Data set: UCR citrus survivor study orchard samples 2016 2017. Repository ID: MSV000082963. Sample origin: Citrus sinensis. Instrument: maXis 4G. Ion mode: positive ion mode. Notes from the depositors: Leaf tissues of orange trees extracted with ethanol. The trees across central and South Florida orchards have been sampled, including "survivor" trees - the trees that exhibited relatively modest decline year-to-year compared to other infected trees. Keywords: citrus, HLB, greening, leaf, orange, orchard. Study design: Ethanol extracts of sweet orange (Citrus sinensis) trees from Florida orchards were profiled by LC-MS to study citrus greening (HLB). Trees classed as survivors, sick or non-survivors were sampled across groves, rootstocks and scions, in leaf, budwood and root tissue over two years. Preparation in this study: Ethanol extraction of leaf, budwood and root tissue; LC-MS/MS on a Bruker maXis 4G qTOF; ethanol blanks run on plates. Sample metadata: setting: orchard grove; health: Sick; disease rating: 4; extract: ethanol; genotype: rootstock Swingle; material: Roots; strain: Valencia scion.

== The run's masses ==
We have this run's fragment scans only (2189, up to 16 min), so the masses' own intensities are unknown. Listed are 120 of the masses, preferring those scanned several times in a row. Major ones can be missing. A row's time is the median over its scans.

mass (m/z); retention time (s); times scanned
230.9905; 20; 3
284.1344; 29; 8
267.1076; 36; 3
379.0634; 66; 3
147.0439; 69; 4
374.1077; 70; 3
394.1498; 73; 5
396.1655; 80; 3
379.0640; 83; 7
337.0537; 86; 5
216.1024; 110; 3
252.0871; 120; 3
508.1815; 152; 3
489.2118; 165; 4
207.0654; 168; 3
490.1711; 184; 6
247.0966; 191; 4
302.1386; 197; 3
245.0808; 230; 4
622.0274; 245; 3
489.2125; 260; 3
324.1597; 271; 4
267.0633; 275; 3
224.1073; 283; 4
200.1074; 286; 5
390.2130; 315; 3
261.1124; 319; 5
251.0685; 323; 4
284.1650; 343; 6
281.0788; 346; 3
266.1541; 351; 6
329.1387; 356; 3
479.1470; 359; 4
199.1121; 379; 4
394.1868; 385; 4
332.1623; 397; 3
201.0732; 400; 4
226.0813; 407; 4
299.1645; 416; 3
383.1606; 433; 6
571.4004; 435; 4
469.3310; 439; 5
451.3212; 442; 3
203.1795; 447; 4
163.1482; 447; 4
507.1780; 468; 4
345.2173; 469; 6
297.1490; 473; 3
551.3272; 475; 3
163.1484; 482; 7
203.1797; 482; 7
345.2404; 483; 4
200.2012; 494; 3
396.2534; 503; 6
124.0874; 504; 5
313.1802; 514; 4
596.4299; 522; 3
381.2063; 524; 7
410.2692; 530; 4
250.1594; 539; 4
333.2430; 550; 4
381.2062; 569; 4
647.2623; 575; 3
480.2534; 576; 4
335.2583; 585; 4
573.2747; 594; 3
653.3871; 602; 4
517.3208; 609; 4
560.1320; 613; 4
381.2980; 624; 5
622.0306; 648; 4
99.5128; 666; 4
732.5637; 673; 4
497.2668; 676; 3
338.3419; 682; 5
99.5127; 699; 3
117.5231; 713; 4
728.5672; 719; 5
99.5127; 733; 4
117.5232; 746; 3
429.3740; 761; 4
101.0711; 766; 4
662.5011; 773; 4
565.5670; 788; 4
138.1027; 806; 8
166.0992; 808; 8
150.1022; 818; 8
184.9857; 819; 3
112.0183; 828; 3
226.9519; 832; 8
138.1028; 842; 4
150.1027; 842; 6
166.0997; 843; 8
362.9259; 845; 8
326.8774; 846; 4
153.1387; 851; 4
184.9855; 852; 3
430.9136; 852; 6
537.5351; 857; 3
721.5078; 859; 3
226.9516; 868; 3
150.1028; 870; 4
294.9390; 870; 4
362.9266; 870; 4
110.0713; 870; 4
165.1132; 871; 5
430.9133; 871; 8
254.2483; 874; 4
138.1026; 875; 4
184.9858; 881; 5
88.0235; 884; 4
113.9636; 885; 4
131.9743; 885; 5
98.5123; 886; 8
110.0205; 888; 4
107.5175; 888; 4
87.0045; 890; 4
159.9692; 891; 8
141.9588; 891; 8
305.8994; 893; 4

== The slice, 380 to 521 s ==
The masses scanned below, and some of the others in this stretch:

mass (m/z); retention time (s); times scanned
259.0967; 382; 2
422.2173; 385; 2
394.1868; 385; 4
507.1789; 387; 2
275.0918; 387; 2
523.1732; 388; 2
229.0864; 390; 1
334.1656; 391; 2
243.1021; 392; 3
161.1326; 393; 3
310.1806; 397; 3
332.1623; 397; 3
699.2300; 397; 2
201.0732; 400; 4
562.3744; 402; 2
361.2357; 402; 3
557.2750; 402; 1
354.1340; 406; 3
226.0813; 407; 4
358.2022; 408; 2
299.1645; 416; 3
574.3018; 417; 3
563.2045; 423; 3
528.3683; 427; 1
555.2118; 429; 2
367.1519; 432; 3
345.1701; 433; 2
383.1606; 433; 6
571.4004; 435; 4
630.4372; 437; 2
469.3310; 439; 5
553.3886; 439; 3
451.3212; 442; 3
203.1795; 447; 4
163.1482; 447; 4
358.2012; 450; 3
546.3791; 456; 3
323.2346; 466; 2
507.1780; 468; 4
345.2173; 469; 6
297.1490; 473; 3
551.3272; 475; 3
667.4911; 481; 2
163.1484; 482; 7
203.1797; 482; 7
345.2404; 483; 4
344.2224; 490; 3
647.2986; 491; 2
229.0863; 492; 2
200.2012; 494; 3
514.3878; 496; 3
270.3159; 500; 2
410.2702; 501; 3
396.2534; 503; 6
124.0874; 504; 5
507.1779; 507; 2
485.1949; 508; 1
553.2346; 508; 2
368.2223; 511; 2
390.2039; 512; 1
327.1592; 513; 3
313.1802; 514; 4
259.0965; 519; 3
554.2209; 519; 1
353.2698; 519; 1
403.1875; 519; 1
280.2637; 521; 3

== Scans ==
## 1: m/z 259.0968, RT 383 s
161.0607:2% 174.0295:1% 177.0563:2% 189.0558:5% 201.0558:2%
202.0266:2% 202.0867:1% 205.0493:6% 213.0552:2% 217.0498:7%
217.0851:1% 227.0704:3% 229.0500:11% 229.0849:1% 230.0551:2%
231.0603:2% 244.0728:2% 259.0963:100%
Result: The ion is C15H15O4+. Confidence 1.00. Class: Coumarins and derivatives. Possibly formed in the source.
Fragment ions: 161.0607 = C10H9O2+ (C5H6O2 lost); 201.0558 = C12H9O3+ (C3H6O lost); 202.0266 = C11H6O4+•; 205.0493 = C11H9O4+ (C4H6 lost); 213.0552 = C13H9O3+ (C2H6O lost); 217.0498 = C12H9O4+ (C3H6 lost); 217.0851 = C13H13O3+ (C2H2O lost); 227.0704 = C14H11O3+ (CH4O lost); 229.0500 = C13H9O4+ (C2H6 lost); 244.0728 = C14H12O4+•; 259.0963 = C15H15O4+ (precursor)

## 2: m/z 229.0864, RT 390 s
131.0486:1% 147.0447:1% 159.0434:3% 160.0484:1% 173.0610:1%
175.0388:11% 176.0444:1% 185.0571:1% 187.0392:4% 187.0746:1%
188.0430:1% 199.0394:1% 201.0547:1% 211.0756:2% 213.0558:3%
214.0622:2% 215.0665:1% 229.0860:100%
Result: C14H13O3+; most likely C14H12O3 as [M+H]+. No structure assigned. Confidence 0.97.
Fragment ions: 131.0486 = C9H7O+ (C5H6O2 lost); 147.0447 = C9H7O2+ (C5H6O lost); 159.0434 = C10H7O2+ (C4H6O lost); 175.0388 = C10H7O3+ (C4H6 lost); 187.0392 = C11H7O3+ (C3H6 lost); 187.0746 = C12H11O2+ (C2H2O lost); 199.0394 = C12H7O3+ (C2H6 lost); 201.0547 = C12H9O3+ (C2H4 lost); 211.0756 = C14H11O2+ (H2O lost); 213.0558 = C13H9O3+ (CH4 lost); 214.0622 = C13H10O3+•; 229.0860 = C14H13O3+ (precursor)
Structure candidates for C14H12O3 [M+H]+, most likely first: 10% Seselin, CC1(C)C=Cc2c(ccc3ccc(=O)oc23)O1; 10% Xanthyletin, CC1(C)C=Cc2cc3ccc(=O)oc3cc2O1; 80% not listed

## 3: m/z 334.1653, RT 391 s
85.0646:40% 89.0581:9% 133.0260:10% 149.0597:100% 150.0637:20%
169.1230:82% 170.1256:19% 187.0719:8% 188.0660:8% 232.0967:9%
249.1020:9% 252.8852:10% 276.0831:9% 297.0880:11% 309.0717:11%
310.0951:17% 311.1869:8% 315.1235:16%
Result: The ion is C18H24NO5+. Confidence 0.96.
Fragment ions: 85.0646 = C5H9O+; 149.0597 = C9H9O2+ (C9H15NO3 lost); 169.1230 = C10H17O2+ (C8H7NO3 lost); 232.0967 = C13H14NO3+ (C5H10O2 lost)

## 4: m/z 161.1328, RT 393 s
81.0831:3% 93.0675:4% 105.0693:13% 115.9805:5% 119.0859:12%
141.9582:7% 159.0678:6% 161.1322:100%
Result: The ion is C12H17+. Confidence 0.97.
Fragment ions: 105.0693 = C8H9+ (C4H8 lost); 119.0859 = C9H11+ (C3H6 lost); 161.1322 = C12H17+ (precursor)

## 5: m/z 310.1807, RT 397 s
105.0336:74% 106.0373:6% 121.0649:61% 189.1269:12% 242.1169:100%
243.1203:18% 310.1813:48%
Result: The ion is C20H24NO2+. Confidence 1.00.
Fragment ions: 105.0336 = C7H5O+; 121.0649 = C8H9O+ (C12H15NO lost); 189.1269 = C13H17O+ (C7H7NO lost); 242.1169 = C15H16NO2+ (C5H8 lost); 310.1813 = C20H24NO2+ (precursor)

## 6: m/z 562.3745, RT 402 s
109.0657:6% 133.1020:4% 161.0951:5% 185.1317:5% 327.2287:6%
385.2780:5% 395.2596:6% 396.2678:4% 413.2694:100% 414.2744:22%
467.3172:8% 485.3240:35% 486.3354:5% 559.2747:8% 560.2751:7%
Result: C32H52NO7+; most likely C32H48O7 as [M+NH4]+. No structure assigned. Confidence 0.93.
Fragment ions: 109.0657 = C7H9O+; 133.1020 = C10H13+; 185.1317 = C14H17+; 413.2694 = C26H37O4+ (C6H15NO3 lost); 467.3172 = C30H43O4+

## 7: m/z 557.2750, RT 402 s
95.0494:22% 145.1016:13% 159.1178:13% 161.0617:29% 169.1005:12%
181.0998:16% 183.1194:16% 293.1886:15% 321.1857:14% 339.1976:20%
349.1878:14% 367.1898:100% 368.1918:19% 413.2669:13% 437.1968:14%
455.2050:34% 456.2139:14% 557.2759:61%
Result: The ion is C31H41O9+. Confidence 0.97.
Fragment ions: 95.0494 = C6H7O+; 145.1016 = C11H13+; 159.1178 = C12H15+; 169.1005 = C13H13+; 321.1857 = C22H25O2+; 367.1898 = C23H27O4+ (C8H14O5 lost); 437.1968 = C26H29O6+ (C5H12O3 lost); 456.2139 = C26H32O7+•; 557.2759 = C31H41O9+ (precursor)

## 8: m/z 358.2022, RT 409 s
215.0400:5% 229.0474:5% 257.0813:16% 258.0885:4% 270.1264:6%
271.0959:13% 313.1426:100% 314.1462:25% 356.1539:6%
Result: The ion is C21H28NO4+. Confidence 0.96.
Fragment ions: 257.0813 = C15H13O4+ (C6H15N lost); 271.0959 = C16H15O4+ (C5H13N lost); 313.1426 = C19H21O4+ (C2H7N lost)

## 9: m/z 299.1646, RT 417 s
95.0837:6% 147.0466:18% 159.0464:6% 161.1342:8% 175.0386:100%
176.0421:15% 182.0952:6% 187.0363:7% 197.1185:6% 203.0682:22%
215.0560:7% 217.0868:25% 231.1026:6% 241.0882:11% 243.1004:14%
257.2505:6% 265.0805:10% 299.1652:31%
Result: The ion is C19H23O3+. Confidence 1.00.
Fragment ions: 175.0386 = C10H7O3+ (C9H16 lost); 217.0868 = C13H13O3+ (C6H10 lost); 231.1026 = C14H15O3+ (C5H8 lost); 299.1652 = C19H23O3+ (precursor)
Structure candidates for C19H22O3 [M+H]+, most likely first: 25% ostruthin, CC(C)=CCCC(C)=CCc1cc2ccc(=O)oc2cc1O; 8% CC(C)=CCCC1(C)CCc2cc3ccc(=O)oc3cc2O1; 7% CC(C)=CCCC1(C)CCc2c(ccc3ccc(=O)oc23)O1; 4% 8-geranylumbelliferone, CC(C)=CCCC(C)=CCc1c(O)ccc2ccc(=O)oc12; 3% 7-hydroxy-8-(7-methyl-3-methylideneoct-6-enyl)chromen-2-one, C=C(CCC=C(C)C)CCc1c(O)ccc2ccc(=O)oc12; 53% not listed

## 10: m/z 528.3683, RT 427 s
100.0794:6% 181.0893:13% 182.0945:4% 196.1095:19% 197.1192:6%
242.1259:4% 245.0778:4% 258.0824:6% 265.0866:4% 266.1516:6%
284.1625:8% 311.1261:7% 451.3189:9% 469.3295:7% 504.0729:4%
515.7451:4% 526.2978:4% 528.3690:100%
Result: Best ion formula, uncertain: C32H50NO5+.

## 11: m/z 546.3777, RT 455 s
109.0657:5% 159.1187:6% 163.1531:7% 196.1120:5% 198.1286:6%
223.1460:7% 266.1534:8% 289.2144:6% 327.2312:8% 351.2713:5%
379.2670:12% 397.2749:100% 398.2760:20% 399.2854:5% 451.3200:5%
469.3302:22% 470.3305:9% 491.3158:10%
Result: C32H52NO6+; most likely C32H48O6 as [M+NH4]+. No structure assigned. A better scan would help confirm this. Confidence 0.85.
Fragment ions: 109.0657 = C7H9O+; 196.1120 = C14H14N+; 198.1286 = C14H16N+; 266.1534 = C18H20NO+; 327.2312 = C22H31O2+; 397.2749 = C26H37O3+ (C6H15NO3 lost); 451.3200 = C30H43O3+; 469.3302 = C30H45O4+ (C2H7NO2 lost)

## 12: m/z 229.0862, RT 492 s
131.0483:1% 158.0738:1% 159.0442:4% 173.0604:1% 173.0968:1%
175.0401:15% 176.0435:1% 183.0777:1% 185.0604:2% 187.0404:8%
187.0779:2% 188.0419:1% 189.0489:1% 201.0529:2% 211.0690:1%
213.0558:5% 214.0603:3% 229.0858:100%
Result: C14H13O3+; most likely C14H12O3 as [M+H]+. No structure assigned. Confidence 0.80. Class: Coumarins and derivatives. A better scan would help confirm this.
Fragment ions: 131.0483 = C9H7O+ (C5H6O2 lost); 159.0442 = C10H7O2+ (C4H6O lost); 173.0604 = C11H9O2+ (C3H4O lost); 173.0968 = C12H13O+ (C2O2 lost); 175.0401 = C10H7O3+ (C4H6 lost); 185.0604 = C12H9O2+ (C2H4O lost); 213.0558 = C13H9O3+ (CH4 lost); 229.0858 = C14H13O3+ (precursor)
Structure candidates for C14H12O3 [M+H]+, most likely first: 8% Seselin, CC1(C)C=Cc2c(ccc3ccc(=O)oc23)O1; 7% angenomalin, C=C(C)C1Cc2c(ccc3ccc(=O)oc23)O1; 85% not listed

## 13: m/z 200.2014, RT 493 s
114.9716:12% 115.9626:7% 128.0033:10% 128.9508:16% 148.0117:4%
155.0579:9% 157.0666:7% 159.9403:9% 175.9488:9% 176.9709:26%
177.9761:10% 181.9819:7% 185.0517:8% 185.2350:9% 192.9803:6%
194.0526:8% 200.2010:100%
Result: Best ion formula, uncertain: C12H26NO+. A better scan would help confirm this.

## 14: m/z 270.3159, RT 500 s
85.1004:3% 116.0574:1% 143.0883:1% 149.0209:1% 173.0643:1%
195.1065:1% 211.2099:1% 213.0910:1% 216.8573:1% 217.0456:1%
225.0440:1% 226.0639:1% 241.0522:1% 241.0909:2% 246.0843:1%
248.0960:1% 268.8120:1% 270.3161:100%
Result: The ion is C18H40N+.

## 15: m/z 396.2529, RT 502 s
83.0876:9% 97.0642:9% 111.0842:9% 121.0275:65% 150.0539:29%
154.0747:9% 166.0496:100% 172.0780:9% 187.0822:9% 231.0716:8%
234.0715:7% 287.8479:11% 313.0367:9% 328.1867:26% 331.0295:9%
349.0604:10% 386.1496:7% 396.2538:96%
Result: Best ion formula, uncertain: C25H34NO3+. A better scan would help confirm this. Confidence 0.81.
Fragment ions: 97.0642 = C6H9O+; 121.0275 = C7H5O2+; 166.0496 = C8H8NO3+; 396.2538 = C25H34NO3+ (precursor)

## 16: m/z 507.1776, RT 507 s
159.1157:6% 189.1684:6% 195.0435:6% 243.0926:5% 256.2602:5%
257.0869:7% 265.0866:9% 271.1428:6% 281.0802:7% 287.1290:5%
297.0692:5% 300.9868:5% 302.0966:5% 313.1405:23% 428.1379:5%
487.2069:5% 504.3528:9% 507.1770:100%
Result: Best ion formula, uncertain: C30H28NaO6+. A better scan would help confirm this.

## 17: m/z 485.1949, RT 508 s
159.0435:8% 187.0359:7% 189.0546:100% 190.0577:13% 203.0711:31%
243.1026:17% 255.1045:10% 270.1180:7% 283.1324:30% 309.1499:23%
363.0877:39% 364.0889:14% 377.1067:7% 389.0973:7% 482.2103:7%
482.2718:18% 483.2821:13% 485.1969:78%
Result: C30H29O6+; most likely C30H28O6 as [M+H]+. No structure assigned. Confidence 0.84. Class: Coumarins and derivatives.
Fragment ions: 159.0435 = C10H7O2+; 189.0546 = C11H9O3+; 203.0711 = C12H11O3+; 243.1026 = C15H15O3+; 283.1324 = C18H19O3+; 309.1499 = C20H21O3+ (C10H8O3 lost); 363.0877 = C21H15O6+ (C9H14 lost); 485.1969 = C30H29O6+ (precursor)

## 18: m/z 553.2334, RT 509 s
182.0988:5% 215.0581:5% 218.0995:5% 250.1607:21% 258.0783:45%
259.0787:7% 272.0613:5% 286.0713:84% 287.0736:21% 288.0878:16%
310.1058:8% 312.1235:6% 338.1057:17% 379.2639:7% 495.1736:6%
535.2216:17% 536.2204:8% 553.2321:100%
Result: Neutral losses: H2O to 535.2216. Tentative formulas, best first: C25H37N4O8S+ 0.21.

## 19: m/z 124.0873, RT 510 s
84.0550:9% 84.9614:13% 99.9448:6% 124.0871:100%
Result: Best ion formula, uncertain: C6H10N3+. A better scan would help confirm this.

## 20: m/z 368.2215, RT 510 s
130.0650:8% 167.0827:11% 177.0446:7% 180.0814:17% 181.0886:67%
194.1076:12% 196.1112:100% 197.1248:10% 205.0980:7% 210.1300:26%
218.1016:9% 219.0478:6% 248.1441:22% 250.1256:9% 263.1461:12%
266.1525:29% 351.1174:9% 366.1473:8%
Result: Best ion formula, uncertain: C23H30NO3+. A better scan would help confirm this.

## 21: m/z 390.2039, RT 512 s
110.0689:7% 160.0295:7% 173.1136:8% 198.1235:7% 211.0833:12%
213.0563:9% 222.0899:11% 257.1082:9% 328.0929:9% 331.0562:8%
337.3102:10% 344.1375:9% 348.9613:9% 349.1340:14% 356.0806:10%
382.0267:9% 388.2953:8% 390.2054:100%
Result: The ion is C23H29NNaO3+. Another ion of the same compound would help confirm this.

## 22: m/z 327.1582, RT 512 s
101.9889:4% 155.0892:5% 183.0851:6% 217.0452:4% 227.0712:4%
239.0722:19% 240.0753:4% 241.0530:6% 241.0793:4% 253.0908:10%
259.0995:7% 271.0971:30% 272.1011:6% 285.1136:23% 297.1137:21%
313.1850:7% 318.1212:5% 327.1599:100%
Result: The ion is C20H23O4+. A better scan would help confirm this.

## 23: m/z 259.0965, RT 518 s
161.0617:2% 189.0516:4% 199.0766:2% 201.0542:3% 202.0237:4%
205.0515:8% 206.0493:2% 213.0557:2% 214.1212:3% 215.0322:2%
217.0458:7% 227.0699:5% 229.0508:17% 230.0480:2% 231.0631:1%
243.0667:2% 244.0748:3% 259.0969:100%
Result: The ion is C15H15O4+. A better scan would help confirm this.

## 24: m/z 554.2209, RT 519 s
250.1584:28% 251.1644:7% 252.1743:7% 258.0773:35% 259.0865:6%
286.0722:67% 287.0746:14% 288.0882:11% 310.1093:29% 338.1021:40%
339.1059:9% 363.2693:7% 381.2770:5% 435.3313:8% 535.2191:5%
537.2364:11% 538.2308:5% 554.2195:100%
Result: Tentative formulas, best first: C30H36NO7S+ 0.24.

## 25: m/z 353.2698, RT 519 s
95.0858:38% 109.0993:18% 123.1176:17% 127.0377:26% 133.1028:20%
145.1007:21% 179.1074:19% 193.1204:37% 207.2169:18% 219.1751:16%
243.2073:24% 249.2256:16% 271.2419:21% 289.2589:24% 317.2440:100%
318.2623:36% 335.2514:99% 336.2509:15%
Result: The ion is C21H37O4+. A better scan would help confirm this. Some main peaks are unassigned, so the spectrum may be mixed.

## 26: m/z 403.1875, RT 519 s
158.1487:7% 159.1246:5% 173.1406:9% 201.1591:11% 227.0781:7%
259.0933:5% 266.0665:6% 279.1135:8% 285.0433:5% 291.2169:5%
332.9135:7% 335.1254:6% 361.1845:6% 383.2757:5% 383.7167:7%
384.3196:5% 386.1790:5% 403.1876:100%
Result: Best ion formula, uncertain: C24H28NaO4+. Another ion of the same compound would help confirm this.

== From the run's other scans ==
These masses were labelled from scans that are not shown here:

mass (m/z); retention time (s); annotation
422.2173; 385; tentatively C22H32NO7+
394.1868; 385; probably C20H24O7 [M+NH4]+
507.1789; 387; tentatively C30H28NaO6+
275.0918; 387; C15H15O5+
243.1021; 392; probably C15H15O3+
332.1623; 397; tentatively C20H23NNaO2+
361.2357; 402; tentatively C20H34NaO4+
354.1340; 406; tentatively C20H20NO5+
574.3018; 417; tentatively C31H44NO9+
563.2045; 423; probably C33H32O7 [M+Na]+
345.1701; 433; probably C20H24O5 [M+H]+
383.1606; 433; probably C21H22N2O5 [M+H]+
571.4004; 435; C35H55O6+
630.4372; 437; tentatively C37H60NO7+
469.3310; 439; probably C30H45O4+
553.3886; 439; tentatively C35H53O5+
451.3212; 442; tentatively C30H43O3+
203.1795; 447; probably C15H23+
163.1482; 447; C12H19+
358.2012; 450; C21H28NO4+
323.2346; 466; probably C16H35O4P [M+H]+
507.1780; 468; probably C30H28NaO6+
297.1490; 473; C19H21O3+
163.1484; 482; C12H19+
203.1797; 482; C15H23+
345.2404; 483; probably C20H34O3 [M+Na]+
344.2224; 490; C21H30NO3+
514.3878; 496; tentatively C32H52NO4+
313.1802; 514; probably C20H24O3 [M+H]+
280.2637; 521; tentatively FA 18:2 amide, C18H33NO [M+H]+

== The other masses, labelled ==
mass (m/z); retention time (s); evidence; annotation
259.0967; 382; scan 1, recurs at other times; C15H15O4+ (perhaps background, or a peak's tail)
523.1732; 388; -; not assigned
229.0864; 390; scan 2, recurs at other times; probably C14H12O3 [M+H]+ (perhaps background, or a peak's tail)
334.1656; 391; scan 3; C18H24NO5+
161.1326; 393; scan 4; C12H17+
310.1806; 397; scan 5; C20H24NO2+
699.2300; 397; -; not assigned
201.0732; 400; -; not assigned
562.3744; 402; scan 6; probably C32H48O7 [M+NH4]+
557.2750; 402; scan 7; C31H41O9+
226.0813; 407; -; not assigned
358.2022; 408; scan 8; C21H28NO4+
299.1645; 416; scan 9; C19H23O3+
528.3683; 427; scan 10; tentatively C32H50NO5+
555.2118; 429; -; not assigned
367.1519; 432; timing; probably [M+Na]+ of the molecule that gives 345.1701 (C20H24O5)
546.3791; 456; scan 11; probably C32H48O6 [M+NH4]+
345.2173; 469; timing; probably [M+Na]+ of the molecule that gives 323.2346 (C16H35O4P)
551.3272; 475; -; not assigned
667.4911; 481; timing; probably [2M+Na]+ of the molecule that gives 345.2404 (C20H34O3)
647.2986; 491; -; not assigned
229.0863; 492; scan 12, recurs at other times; probably C14H12O3 [M+H]+ (perhaps background, or a peak's tail)
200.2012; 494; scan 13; tentatively C12H26NO+
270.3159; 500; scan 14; probably C18H40N+
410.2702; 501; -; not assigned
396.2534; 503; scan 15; tentatively C25H34NO3+
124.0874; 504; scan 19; tentatively C6H10N3+
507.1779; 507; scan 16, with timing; probably [M+Na]+ of the molecule that gives 485.1949 (C30H28O6)
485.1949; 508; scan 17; probably C30H28O6 [M+H]+
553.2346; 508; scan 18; not assigned
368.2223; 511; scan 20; tentatively C23H30NO3+
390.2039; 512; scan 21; probably C23H29NNaO3+
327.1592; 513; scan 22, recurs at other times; probably C20H23O4+ (perhaps background, or a peak's tail)
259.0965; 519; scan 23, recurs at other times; probably C15H15O4+ (perhaps background, or a peak's tail)
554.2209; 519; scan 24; not assigned
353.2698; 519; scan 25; probably C21H37O4+ (the spectrum may be mixed)
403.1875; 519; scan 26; tentatively C24H28NaO4+

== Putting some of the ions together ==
- At 433 s, 2 masses probably come from one molecule, C20H24O5: 345.1701 [M+H]+ and 367.1519 [M+Na]+.
- At 466 s, 2 masses probably come from one molecule, C16H35O4P: 323.2346 [M+H]+ and 345.2173 [M+Na]+.
- At 483 s, 2 masses probably come from one molecule, C20H34O3: 345.2404 [M+Na]+ and 667.4911 [2M+Na]+.
- At 508 s, 2 masses probably come from one molecule, C30H28O6: 485.1949 [M+H]+ and 507.1779 [M+Na]+.